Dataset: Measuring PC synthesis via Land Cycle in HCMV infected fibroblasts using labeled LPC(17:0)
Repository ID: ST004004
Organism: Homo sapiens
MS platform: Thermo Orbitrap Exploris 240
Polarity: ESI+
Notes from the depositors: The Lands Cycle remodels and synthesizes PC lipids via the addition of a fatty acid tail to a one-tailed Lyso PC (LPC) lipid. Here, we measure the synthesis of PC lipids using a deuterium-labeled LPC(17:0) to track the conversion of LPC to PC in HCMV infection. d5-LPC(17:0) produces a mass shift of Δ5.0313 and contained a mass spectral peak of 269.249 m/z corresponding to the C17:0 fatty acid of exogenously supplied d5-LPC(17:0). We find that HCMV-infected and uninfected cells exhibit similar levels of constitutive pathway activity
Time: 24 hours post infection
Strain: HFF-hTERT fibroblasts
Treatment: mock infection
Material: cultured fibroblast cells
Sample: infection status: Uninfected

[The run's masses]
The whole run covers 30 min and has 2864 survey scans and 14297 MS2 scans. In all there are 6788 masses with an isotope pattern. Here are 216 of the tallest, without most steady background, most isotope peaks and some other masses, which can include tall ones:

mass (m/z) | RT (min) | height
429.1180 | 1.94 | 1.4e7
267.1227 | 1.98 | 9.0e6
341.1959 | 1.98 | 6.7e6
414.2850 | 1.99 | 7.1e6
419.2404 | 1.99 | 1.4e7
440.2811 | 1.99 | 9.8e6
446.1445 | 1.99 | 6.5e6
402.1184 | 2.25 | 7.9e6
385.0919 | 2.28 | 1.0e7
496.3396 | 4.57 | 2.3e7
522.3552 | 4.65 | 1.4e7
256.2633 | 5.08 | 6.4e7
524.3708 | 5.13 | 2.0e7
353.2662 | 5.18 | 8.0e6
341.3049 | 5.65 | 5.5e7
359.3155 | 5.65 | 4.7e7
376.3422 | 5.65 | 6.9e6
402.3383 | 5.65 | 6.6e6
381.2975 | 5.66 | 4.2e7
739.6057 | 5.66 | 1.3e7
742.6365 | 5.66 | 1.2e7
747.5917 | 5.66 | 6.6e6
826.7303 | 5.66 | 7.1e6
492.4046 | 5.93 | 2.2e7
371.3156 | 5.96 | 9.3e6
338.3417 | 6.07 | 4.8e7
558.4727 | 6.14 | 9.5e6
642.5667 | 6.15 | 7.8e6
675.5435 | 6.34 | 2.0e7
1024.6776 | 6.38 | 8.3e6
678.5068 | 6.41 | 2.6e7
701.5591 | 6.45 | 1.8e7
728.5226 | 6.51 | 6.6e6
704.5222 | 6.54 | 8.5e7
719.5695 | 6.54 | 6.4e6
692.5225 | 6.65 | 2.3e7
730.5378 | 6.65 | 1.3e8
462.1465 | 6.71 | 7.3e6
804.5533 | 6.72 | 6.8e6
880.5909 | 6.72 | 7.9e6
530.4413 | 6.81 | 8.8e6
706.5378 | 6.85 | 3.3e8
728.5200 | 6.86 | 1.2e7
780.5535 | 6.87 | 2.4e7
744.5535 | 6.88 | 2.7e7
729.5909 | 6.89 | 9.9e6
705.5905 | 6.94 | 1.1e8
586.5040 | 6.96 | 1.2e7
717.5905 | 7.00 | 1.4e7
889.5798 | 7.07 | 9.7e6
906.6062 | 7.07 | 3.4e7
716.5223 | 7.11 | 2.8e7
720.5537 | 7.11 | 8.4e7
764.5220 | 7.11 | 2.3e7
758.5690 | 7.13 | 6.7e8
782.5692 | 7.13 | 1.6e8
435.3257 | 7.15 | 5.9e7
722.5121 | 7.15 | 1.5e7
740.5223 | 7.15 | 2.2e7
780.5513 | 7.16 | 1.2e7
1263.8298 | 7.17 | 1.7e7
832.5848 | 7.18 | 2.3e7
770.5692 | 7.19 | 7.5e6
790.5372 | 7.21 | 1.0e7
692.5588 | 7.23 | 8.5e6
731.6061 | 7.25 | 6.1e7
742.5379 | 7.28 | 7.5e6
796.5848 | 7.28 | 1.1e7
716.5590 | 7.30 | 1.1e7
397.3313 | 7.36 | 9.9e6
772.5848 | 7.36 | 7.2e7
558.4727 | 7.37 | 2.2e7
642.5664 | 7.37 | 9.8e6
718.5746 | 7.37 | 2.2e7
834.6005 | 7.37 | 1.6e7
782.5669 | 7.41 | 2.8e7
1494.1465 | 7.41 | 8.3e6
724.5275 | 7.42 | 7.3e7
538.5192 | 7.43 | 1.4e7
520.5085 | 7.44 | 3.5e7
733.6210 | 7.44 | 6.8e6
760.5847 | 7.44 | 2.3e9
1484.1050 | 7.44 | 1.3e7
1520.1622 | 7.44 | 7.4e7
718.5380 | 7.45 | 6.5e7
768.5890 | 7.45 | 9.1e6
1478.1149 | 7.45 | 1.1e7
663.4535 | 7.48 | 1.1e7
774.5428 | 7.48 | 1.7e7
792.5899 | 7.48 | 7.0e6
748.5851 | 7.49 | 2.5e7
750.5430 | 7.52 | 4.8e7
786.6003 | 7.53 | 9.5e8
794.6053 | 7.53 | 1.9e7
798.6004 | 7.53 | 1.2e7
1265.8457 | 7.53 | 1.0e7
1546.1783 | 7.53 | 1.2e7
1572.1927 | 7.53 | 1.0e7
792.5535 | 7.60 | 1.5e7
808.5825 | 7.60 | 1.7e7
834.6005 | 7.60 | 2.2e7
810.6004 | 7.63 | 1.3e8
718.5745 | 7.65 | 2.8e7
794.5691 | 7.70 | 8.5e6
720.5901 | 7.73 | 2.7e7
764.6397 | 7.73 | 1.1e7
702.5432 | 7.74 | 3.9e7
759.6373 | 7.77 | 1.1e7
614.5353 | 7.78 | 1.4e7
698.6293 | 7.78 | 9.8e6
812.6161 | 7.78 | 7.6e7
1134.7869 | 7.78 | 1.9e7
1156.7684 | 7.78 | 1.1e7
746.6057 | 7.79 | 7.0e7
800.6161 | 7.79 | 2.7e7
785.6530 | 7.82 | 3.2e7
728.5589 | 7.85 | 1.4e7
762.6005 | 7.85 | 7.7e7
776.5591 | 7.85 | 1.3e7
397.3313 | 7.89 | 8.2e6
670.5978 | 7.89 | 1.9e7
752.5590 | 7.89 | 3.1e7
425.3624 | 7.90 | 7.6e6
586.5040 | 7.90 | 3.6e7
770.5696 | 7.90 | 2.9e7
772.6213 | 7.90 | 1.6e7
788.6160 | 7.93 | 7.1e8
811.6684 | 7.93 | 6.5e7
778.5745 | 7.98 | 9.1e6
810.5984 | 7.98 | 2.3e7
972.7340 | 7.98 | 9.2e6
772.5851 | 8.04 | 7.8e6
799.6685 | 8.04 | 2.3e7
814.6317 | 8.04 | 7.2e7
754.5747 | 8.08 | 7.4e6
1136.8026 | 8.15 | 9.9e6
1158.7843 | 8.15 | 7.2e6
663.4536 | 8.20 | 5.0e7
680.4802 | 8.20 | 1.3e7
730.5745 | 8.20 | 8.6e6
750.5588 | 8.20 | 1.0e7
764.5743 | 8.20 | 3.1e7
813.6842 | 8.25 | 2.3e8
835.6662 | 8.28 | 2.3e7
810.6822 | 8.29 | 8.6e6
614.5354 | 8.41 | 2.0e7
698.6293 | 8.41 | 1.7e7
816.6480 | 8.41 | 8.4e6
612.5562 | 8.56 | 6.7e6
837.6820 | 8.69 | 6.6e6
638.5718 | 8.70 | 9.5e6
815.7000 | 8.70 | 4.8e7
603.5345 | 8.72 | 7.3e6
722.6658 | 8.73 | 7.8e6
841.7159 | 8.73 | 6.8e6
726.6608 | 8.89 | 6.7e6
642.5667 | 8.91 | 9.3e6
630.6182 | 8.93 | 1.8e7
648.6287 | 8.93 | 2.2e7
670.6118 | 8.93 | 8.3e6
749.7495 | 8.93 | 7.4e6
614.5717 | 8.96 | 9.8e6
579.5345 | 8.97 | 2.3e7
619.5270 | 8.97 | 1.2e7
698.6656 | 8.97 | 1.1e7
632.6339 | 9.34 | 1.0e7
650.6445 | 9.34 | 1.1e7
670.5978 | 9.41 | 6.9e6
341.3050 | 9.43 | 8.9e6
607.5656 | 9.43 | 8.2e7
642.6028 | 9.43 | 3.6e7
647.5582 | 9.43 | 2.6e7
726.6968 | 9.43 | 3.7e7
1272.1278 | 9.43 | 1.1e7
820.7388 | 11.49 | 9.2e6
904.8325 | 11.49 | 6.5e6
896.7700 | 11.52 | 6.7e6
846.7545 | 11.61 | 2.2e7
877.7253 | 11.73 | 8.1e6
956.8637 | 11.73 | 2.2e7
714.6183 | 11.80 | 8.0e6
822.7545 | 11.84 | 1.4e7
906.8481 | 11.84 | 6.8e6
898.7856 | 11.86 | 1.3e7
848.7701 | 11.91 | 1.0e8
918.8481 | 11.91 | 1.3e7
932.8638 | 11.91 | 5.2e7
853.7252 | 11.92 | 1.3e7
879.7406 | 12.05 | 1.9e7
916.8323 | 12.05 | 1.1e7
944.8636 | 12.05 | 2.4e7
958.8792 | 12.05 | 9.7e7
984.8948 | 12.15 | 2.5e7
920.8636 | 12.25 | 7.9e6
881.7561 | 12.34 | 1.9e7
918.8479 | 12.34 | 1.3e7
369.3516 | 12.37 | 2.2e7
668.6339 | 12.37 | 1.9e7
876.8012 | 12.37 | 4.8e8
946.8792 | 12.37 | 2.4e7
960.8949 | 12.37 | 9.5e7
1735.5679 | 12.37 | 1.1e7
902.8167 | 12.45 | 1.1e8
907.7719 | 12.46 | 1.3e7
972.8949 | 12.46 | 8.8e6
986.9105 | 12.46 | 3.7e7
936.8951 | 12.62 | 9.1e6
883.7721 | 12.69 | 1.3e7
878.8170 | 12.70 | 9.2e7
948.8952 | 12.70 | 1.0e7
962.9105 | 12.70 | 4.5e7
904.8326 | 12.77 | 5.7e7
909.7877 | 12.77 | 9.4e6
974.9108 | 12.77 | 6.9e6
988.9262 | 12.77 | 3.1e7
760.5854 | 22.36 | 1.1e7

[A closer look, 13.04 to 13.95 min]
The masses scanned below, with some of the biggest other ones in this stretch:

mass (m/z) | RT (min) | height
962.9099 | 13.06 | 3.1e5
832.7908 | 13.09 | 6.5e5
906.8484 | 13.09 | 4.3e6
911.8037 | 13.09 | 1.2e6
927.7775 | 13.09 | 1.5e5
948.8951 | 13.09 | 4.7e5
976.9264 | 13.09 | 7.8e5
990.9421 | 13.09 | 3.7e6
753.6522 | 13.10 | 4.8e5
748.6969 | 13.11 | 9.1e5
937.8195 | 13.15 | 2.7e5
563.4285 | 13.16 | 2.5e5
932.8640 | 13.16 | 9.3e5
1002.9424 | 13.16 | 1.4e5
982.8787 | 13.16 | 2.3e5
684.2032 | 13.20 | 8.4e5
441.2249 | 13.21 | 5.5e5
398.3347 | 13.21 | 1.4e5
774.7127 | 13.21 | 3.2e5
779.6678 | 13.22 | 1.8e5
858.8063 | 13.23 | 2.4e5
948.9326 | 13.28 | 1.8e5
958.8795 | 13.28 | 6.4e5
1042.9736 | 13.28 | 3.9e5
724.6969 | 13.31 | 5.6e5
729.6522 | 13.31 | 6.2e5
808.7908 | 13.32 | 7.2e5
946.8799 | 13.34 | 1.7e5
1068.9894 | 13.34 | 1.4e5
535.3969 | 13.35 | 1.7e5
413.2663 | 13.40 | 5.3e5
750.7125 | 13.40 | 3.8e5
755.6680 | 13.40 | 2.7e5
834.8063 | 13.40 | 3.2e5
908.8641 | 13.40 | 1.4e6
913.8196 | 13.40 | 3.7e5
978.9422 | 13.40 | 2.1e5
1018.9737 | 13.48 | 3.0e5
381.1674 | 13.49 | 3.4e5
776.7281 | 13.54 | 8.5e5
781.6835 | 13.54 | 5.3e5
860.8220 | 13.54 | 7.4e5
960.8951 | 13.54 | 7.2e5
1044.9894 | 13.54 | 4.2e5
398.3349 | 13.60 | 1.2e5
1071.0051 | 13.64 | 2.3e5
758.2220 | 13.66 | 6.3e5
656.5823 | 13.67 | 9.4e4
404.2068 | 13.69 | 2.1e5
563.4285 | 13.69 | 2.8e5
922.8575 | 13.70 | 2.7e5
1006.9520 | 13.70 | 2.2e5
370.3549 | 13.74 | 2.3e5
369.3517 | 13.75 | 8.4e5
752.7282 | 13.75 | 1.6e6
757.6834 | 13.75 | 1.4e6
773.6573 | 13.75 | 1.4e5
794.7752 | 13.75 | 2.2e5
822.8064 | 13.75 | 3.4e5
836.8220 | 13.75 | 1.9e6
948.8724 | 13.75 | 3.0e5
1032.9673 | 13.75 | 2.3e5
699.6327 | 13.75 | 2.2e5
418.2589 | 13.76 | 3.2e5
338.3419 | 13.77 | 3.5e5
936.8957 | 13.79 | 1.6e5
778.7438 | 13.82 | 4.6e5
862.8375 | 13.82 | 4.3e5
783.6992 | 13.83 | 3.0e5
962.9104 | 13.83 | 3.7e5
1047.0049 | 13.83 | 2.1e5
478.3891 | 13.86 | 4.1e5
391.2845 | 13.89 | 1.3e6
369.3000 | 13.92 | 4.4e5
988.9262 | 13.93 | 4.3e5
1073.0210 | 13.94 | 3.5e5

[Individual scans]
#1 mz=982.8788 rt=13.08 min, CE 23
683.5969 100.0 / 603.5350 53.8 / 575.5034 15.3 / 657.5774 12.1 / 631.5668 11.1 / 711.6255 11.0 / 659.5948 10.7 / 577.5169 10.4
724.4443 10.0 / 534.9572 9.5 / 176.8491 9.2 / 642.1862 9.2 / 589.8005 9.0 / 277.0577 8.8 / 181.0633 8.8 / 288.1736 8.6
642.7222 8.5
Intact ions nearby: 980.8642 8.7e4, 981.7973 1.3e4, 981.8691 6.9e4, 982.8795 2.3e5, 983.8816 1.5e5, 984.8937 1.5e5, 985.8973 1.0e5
Ion C63H116NO6+, likely [M+NH4]+ of C63H112O6; structure open. (p = 1.00). Likely class: Glycerolipids.
Peak assignments: 288.1736: C21H22N+; 575.5034: C37H67O4+; 603.5350: C39H71O4+; 631.5668: C41H75O4+; 683.5969: C45H79O4+

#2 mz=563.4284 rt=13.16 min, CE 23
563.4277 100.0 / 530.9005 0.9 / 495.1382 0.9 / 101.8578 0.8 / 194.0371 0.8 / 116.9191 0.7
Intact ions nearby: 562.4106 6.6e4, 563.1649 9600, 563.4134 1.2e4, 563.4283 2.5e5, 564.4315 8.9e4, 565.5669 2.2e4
Tentative composition C32H60NaO6+. A better scan would help confirm this.

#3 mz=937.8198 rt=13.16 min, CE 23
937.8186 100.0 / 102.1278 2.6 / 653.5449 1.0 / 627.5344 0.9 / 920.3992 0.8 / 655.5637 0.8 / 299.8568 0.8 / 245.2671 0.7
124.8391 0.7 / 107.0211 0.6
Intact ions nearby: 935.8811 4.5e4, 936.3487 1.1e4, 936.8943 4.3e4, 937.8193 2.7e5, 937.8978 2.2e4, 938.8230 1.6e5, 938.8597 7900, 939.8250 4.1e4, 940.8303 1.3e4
The ion is C59H110NaO6+. This ion alone may not settle the call.

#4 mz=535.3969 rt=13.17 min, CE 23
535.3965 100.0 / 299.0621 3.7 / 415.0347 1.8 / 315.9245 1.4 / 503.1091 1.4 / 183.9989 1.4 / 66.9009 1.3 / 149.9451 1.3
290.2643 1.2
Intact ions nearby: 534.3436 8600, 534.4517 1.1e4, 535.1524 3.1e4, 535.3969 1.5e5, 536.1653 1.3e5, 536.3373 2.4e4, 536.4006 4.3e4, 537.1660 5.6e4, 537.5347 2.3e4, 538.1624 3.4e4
Likely siloxane background ion. A better scan would help confirm this. (p = 0.93)

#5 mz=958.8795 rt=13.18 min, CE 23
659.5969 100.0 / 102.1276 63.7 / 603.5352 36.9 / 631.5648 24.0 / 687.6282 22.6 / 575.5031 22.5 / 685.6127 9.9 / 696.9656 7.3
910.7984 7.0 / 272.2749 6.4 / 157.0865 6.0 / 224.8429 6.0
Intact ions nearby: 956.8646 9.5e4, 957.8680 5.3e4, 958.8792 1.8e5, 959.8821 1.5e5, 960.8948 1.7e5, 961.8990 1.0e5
Tentative composition C61H116NO6+. (p = 0.87). Likely class: Glycerolipids. A better scan would help confirm this.
Peak assignments: 157.0865: C8H13O3+; 575.5031: C37H67O4+; 603.5352: C39H71O4+; 631.5648: C41H75O4+; 659.5969: C43H79O4+; 685.6127: C45H81O4+; 687.6282: C45H83O4+

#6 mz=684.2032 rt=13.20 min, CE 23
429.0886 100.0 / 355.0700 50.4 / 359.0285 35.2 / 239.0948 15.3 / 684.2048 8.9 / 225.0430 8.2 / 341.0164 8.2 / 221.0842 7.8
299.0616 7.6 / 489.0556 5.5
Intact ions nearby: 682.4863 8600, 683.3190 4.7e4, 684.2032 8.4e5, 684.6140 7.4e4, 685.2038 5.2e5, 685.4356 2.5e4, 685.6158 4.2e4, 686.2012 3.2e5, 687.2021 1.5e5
Likely siloxane background ion. (p = 0.95)

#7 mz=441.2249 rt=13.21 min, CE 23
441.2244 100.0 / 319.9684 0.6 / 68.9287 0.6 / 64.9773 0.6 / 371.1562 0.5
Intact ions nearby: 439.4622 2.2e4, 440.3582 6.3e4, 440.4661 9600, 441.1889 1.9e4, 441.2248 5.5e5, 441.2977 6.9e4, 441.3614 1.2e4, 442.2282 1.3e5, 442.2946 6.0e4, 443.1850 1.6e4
Tentative composition C24H34NaO6+. This ion alone may not settle the call.

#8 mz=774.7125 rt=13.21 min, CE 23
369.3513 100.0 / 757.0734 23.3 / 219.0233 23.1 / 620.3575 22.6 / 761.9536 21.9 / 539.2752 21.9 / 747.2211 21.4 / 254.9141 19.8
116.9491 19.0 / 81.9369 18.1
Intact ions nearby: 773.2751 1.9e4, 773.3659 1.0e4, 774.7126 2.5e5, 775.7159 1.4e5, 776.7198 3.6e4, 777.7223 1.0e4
Probably CE 26:4, C53H88O2, as [M+NH4]+.

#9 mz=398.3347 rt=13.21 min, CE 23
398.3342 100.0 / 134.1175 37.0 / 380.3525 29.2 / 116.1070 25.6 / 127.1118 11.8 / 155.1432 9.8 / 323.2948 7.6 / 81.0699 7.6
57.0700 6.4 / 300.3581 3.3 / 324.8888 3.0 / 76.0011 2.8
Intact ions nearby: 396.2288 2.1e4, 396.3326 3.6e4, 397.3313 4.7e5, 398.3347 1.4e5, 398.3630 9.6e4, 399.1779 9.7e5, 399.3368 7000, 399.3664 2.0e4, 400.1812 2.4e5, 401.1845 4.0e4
The ion is C24H45O4+. The selected precursor is its M+1 isotope peak.

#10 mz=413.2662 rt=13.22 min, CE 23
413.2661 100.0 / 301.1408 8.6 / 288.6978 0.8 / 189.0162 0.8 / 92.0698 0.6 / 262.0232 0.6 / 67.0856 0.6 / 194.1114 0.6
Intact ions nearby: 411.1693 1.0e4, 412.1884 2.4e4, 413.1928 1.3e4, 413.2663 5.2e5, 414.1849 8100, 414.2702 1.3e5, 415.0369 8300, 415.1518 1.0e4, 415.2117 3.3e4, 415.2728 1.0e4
Tentatively Dioctyl Phthalate, CCCCCCCCOC(=O)c1ccccc1C(=O)OCCCCCCCC or a related isomer (C24H38O4, [M+Na]+). (p = 0.61). Likely class: Benzene and substituted derivatives.
Peak assignments: 189.0162: C8H6NaO4+; 301.1408: C16H22NaO4+ (C8H16 lost); 413.2661: C24H38NaO4+ precursor

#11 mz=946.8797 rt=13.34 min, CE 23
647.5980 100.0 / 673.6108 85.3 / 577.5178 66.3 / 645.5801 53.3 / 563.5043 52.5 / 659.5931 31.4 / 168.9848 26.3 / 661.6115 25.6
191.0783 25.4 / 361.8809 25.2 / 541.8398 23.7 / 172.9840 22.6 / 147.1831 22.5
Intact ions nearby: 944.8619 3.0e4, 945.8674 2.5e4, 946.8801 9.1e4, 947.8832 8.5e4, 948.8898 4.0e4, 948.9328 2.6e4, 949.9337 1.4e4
The ion is C60H116NO6+. (p = 1.00). Likely class: Glycerolipids.
Peak assignments: 563.5043: C36H67O4+; 577.5178: C37H69O4+; 645.5801: C42H77O4+; 647.5980: C42H79O4+; 661.6115: C43H81O4+; 673.6108: C44H81O4+

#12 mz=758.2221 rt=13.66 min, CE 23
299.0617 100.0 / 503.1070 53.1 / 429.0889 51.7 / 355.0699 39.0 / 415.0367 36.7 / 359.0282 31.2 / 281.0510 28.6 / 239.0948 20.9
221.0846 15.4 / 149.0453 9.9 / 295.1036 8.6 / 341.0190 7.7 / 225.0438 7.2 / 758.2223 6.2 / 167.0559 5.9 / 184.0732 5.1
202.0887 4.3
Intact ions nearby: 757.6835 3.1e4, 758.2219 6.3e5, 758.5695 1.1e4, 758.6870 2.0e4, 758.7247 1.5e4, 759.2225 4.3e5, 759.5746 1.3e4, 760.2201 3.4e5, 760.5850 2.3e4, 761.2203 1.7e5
Unassigned.

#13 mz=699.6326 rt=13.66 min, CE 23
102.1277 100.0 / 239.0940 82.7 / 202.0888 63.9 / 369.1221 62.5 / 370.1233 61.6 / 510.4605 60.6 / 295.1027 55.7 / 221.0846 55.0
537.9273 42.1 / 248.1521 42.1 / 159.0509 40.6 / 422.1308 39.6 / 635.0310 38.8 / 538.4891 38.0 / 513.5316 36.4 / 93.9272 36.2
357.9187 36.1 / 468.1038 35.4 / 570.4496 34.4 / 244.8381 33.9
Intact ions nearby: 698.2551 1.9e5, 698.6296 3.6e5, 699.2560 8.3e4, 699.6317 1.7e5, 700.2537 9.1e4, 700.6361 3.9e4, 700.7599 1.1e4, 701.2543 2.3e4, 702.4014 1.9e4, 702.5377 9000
The ion is C42H84NO6+. The selected precursor is its M+1 isotope peak. The spectrum may be mixed.

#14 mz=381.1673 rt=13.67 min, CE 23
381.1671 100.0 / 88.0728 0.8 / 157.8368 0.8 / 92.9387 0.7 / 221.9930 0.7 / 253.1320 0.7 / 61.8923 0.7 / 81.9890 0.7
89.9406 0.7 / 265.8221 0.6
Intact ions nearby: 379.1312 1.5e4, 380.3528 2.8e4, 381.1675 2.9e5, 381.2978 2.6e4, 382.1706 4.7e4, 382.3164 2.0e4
Tentative composition C21H26NaO5+. This ion alone may not settle the call.

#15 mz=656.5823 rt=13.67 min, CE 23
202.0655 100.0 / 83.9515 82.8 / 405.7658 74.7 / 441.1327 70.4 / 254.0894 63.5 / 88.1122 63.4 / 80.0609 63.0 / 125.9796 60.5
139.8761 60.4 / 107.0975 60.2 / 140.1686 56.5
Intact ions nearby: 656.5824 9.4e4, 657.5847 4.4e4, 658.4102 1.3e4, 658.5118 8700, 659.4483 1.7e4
Tentative composition C39H78NO6+. A better scan would help confirm this. Much of the strong signal is not assigned to this ion.

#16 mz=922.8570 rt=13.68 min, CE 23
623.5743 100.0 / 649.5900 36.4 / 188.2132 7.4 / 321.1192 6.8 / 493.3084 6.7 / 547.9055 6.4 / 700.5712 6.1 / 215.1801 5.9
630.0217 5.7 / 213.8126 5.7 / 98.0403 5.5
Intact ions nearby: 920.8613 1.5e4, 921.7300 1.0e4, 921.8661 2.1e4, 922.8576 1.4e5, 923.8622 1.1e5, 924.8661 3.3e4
Tentative composition C61H112NO4+. (p = 0.51).
Peak assignments: 215.1801: C16H23+; 623.5743: C43H75O2+; 649.5900: C45H77O2+

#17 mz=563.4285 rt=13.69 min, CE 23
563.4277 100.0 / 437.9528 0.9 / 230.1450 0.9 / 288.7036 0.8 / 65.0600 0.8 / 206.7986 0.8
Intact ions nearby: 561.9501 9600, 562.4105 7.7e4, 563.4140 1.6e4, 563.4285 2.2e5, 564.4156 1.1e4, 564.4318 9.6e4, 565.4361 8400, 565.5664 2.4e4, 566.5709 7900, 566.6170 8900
Tentative composition C32H60NaO6+. A better scan would help confirm this.

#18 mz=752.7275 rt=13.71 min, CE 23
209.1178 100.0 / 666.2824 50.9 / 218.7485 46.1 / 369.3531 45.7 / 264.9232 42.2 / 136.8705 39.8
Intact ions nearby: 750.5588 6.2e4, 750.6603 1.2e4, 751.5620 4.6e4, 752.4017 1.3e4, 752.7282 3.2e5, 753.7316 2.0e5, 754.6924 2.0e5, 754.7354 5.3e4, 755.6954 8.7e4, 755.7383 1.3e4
Tentative composition C51H94NO2+. Much of the strong signal is not assigned to this ion.

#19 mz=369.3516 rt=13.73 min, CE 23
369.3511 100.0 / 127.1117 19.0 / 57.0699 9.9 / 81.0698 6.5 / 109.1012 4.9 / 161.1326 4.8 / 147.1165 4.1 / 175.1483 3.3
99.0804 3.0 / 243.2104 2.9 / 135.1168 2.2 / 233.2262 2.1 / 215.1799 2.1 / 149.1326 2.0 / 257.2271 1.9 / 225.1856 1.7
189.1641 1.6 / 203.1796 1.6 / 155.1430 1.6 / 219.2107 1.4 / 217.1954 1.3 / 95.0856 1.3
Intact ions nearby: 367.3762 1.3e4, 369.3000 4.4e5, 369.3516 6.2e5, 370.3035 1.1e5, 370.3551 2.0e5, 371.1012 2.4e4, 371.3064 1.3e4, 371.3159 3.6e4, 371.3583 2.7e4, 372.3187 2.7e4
The ion is C27H45+. A better scan would help confirm this. (p = 0.98).
Structure candidates, most likely first: Cholesterol, CC(C)CCCC(C)C1CCC2C3CC=C4CC(O)CCC4(C)C3CCC12C as [M+H-H2O]+: 0.36; 5-beta-cholestan-3-beta,6-beta-diol, CC(C)CCCC(C)C1CCC2C3CC(O)C4CC(O)CCC4(C)C3CCC12C as [M+H-2H2O]+: 0.08; 5beta-cholestane-3alpha,7alpha-diol, CC(C)CCCC(C)C1CCC2C3C(O)CC4CC(O)CCC4(C)C3CCC12C as [M+H-2H2O]+: 0.03; CCCCCCC(C)C1CCC2C3CC=C4CC(O)CCC4(C)C3CCC12C as [M+H-H2O]+: 0.03; CC(CCC(C)(C)C)C1CCC2C3CC=C4CC(O)CCC4(C)C3CCC12C as [M+H-H2O]+: 0.03; not listed: 0.47
Peak assignments: 57.0699: C4H9+; 81.0698: C6H9+; 95.0856: C7H11+; 109.1012: C8H13+; 135.1168: C10H15+; 147.1165: C11H15+; 149.1326: C11H17+; 161.1326: C12H17+; 175.1483: C13H19+ (C14H26 lost); 189.1641: C14H21+ (C13H24 lost); 203.1796: C15H23+ (C12H22 lost); 215.1799: C16H23+ (C11H22 lost); 217.1954: C16H25+ (C11H20 lost); 219.2107: C16H27+ (C11H18 lost); 233.2262: C17H29+ (C10H16 lost); 243.2104: C18H27+ (C9H18 lost); 257.2271: C19H29+ (C8H16 lost); 369.3511: C27H45+ precursor

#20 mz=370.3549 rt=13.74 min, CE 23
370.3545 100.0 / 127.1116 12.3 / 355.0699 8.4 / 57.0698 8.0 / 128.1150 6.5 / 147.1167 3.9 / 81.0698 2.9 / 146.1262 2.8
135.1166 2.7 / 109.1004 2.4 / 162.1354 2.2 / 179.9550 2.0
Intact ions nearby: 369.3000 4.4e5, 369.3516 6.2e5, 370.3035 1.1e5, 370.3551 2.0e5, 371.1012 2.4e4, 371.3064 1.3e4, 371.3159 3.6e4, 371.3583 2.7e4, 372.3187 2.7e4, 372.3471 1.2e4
The ion is C27H45+. The selected precursor is its M+1 isotope peak.

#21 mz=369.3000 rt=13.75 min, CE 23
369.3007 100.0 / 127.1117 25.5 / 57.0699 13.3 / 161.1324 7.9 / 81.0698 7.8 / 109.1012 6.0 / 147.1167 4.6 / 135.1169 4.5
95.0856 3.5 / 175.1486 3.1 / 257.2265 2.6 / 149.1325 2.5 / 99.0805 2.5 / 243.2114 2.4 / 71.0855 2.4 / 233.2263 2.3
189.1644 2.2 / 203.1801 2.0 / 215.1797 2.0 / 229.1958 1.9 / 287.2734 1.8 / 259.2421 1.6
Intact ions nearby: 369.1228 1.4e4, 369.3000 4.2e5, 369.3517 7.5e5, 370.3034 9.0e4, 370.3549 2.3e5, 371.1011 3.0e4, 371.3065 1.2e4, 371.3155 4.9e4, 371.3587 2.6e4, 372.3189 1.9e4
Tentative composition C22H41O4+. Possibly formed in the source. (p = 0.76) The spectrum may be mixed.
Peak assignments: 57.0699: C4H9+; 71.0855: C5H11+; 81.0698: C6H9+; 95.0856: C7H11+; 99.0805: C6H11O+; 109.1012: C8H13+; 127.1117: C8H15O+; 135.1169: C10H15+; 147.1167: C11H15+; 149.1325: C11H17+; 161.1324: C12H17+; 175.1486: C13H19+; 189.1644: C14H21+; 233.2263: C17H29+ (C5H12O4 lost); 257.2265: C19H29+; 259.2421: C19H31+; 287.2734: C21H35+; 369.3007: C22H41O4+ precursor

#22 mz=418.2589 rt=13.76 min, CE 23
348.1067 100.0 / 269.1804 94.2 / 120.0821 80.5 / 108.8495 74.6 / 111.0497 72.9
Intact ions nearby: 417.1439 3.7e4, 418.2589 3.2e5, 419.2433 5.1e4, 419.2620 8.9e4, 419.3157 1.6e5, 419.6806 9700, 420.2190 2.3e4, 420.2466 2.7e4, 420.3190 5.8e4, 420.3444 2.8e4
Tentative composition C24H36NO5+. This ion alone may not settle the call.

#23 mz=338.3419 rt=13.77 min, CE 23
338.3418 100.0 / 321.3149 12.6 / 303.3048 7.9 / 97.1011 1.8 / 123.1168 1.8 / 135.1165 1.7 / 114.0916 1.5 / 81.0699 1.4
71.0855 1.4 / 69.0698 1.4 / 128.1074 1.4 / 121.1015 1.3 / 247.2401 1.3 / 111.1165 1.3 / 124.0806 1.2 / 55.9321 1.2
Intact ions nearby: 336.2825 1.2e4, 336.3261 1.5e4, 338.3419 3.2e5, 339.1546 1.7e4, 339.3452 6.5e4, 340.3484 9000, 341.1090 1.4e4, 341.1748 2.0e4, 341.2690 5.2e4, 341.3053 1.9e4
A weak lead: FA 22:1 amide, C22H43NO, [M+H]+. (p = 0.61).
Peak assignments: 69.0698: C5H9+; 71.0855: C5H11+; 81.0699: C6H9+; 97.1011: C7H13+; 111.1165: C8H15+; 114.0916: C6H12NO+; 121.1015: C9H13+; 123.1168: C9H15+; 128.1074: C7H14NO+; 135.1165: C10H15+; 303.3048: C22H39+ (H2O + NH3 lost); 321.3149: C22H41O+ (NH3 lost); 338.3418: C22H44NO+ precursor

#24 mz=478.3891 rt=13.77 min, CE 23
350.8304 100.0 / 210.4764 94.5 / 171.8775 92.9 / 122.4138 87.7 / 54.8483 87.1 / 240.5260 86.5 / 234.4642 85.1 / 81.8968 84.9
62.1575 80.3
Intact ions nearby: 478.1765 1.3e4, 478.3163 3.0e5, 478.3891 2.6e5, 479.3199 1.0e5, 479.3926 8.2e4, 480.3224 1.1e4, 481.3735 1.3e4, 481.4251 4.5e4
Tentative composition C29H52NO4+. Much of the strong signal is not assigned to this ion. The spectrum may be mixed.

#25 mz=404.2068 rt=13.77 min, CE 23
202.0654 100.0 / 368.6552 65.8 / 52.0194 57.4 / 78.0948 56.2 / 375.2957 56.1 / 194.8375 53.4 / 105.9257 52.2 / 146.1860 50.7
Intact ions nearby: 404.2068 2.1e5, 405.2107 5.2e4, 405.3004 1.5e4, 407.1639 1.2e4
Tentative composition C22H30NO6+. Much of the strong signal is not assigned to this ion.

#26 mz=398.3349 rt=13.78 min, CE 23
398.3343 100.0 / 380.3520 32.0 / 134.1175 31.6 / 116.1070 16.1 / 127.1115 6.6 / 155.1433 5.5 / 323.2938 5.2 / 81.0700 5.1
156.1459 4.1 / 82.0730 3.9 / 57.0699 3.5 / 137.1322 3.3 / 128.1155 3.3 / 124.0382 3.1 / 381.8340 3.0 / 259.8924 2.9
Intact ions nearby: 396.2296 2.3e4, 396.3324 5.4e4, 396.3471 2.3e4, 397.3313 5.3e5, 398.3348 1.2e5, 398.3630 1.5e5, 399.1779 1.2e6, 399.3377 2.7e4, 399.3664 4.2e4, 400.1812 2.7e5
The ion is C24H45O4+. The selected precursor is its M+1 isotope peak. The spectrum may be mixed.

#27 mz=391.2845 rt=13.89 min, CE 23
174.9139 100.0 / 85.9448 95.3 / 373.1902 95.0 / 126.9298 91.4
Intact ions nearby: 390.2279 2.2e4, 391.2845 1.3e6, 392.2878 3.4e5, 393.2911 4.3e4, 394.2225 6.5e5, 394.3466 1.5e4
Tentative composition C24H39O4+. Much of the strong signal is not assigned to this ion.

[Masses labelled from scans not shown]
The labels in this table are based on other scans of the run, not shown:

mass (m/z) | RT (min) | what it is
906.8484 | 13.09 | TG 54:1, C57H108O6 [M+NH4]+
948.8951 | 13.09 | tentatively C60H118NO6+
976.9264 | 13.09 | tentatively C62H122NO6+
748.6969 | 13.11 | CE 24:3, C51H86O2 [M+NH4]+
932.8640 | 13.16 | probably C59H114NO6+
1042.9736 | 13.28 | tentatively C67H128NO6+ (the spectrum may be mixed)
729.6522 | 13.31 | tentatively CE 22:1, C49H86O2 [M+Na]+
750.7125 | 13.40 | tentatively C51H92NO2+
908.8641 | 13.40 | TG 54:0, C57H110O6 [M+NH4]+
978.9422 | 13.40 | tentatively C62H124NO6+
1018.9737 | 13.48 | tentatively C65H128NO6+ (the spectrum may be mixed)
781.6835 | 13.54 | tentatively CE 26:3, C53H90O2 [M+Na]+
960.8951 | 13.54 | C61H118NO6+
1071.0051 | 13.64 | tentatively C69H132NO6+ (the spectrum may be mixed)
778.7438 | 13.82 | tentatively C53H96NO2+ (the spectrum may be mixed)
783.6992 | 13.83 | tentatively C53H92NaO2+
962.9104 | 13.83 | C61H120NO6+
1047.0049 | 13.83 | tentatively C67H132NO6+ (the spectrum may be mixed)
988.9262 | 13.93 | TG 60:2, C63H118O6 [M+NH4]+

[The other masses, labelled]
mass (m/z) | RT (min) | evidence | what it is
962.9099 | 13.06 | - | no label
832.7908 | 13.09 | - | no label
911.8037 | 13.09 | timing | probably [M+Na]+ of the molecule that gives 906.8484 (TG 54:1)
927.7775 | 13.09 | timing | probably [M+K]+ of the molecule that gives 906.8484 (TG 54:1)
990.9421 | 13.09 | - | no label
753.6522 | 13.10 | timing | probably [M+Na]+ of the molecule that gives 748.6969 (CE 24:3)
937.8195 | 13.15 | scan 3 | probably C59H110NaO6+
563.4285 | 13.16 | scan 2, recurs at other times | tentatively C32H60NaO6+ (perhaps background, or a peak's tail)
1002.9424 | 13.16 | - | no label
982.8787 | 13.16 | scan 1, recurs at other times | probably C63H112O6 [M+NH4]+ (perhaps background, or a peak's tail)
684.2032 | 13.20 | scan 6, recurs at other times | probably a siloxane background ion (perhaps background, or a peak's tail)
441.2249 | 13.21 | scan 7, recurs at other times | tentatively C24H34NaO6+ (perhaps background, or a peak's tail)
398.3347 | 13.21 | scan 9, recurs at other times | perhaps an isotope peak of C24H45O4+ (perhaps background, or a peak's tail)
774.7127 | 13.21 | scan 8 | likely CE 26:4, C53H88O2 [M+NH4]+
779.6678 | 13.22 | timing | probably [M+Na]+ of the molecule that gives 774.7127 (likely CE 26:4)
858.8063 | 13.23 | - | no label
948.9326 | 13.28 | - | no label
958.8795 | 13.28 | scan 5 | tentatively C61H116NO6+
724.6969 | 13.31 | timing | probably [M+NH4]+ of the molecule that gives 729.6522 (tentatively CE 22:1)
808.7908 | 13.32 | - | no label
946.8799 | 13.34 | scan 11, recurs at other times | C60H116NO6+ (perhaps background, or a peak's tail)
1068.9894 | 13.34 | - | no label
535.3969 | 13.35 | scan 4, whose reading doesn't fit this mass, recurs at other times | no label (perhaps background, or a peak's tail)
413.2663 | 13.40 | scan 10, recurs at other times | tentatively Dioctyl Phthalate or an isomer, C24H38O4 [M+Na]+, usually a lab contaminant (perhaps background, or a peak's tail)
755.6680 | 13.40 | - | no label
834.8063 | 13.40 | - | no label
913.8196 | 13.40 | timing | probably [M+Na]+ of the molecule that gives 908.8641 (TG 54:0)
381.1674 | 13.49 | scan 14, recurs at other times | tentatively C21H26NaO5+ (perhaps background, or a peak's tail)
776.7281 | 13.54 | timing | probably [M+NH4]+ of the molecule that gives 781.6835 (tentatively CE 26:3)
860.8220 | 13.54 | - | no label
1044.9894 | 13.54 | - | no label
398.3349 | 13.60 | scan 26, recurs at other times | perhaps an isotope peak of C24H45O4+ (perhaps background, or a peak's tail)
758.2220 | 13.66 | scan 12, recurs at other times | no label (perhaps background, or a peak's tail)
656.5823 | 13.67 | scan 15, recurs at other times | tentatively C39H78NO6+ (the spectrum may be mixed) (perhaps background, or a peak's tail)
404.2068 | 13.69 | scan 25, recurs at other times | tentatively C22H30NO6+ (the spectrum may be mixed) (perhaps background, or a peak's tail)
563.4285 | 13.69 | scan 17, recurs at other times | tentatively C32H60NaO6+ (perhaps background, or a peak's tail)
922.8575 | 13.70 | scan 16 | tentatively C61H112NO4+
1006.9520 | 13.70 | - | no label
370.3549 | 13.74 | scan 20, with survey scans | probably an isotope peak of 369.3517
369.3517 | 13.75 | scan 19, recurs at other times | probably C27H45+ (perhaps background, or a peak's tail)
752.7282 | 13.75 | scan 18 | tentatively C51H94NO2+ (the spectrum may be mixed), which with 757.6834 and 773.6573 fits [M+NH4]+ of C51H90O2
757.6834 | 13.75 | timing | probably [M+Na]+ of the molecule that gives 752.7282 (tentatively C51H90O2)
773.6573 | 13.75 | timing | probably [M+K]+ of the molecule that gives 752.7282 (tentatively C51H90O2)
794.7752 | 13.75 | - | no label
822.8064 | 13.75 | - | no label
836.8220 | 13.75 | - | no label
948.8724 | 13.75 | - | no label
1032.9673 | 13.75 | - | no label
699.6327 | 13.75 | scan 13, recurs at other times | perhaps an isotope peak of C42H84NO6+ (perhaps background, or a peak's tail)
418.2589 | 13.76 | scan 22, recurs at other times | tentatively C24H36NO5+ (perhaps background, or a peak's tail)
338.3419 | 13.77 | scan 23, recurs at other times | tentatively FA 22:1 amide, C22H43NO [M+H]+, usually a lab contaminant (perhaps background, or a peak's tail)
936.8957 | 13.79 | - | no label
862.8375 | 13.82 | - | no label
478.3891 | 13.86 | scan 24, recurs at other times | tentatively C29H52NO4+ (the spectrum may be mixed) (perhaps background, or a peak's tail)
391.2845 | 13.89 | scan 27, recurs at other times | tentatively C24H39O4+ (the spectrum may be mixed) (perhaps background, or a peak's tail)
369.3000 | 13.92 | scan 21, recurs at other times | tentatively C22H41O4+ (the spectrum may be mixed) (perhaps background, or a peak's tail)
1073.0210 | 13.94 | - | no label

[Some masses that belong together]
- At 13.09 min, 3 masses probably come from one molecule, TG 54:1 (C57H108O6): 906.8484 [M+NH4]+, 911.8037 [M+Na]+ and 927.7775 [M+K]+.
- At 13.11 min, 2 masses probably come from one molecule, CE 24:3 (C51H86O2): 748.6969 [M+NH4]+ and 753.6522 [M+Na]+.
- At 13.21 min, 2 masses probably come from one molecule, likely CE 26:4 (C53H88O2): 774.7127 [M+NH4]+ and 779.6678 [M+Na]+.
- At 13.31 min, 2 masses probably come from one molecule, tentatively CE 22:1 (C49H86O2): 729.6522 [M+Na]+ and 724.6969 [M+NH4]+.
- At 13.40 min, 2 masses probably come from one molecule, TG 54:0 (C57H110O6): 908.8641 [M+NH4]+ and 913.8196 [M+Na]+.
- At 13.54 min, 2 masses probably come from one molecule, tentatively CE 26:3 (C53H90O2): 781.6835 [M+Na]+ and 776.7281 [M+NH4]+.
- At 13.75 min, 3 masses probably come from one molecule, C51H90O2: 752.7282 [M+NH4]+, 757.6834 [M+Na]+ and 773.6573 [M+K]+.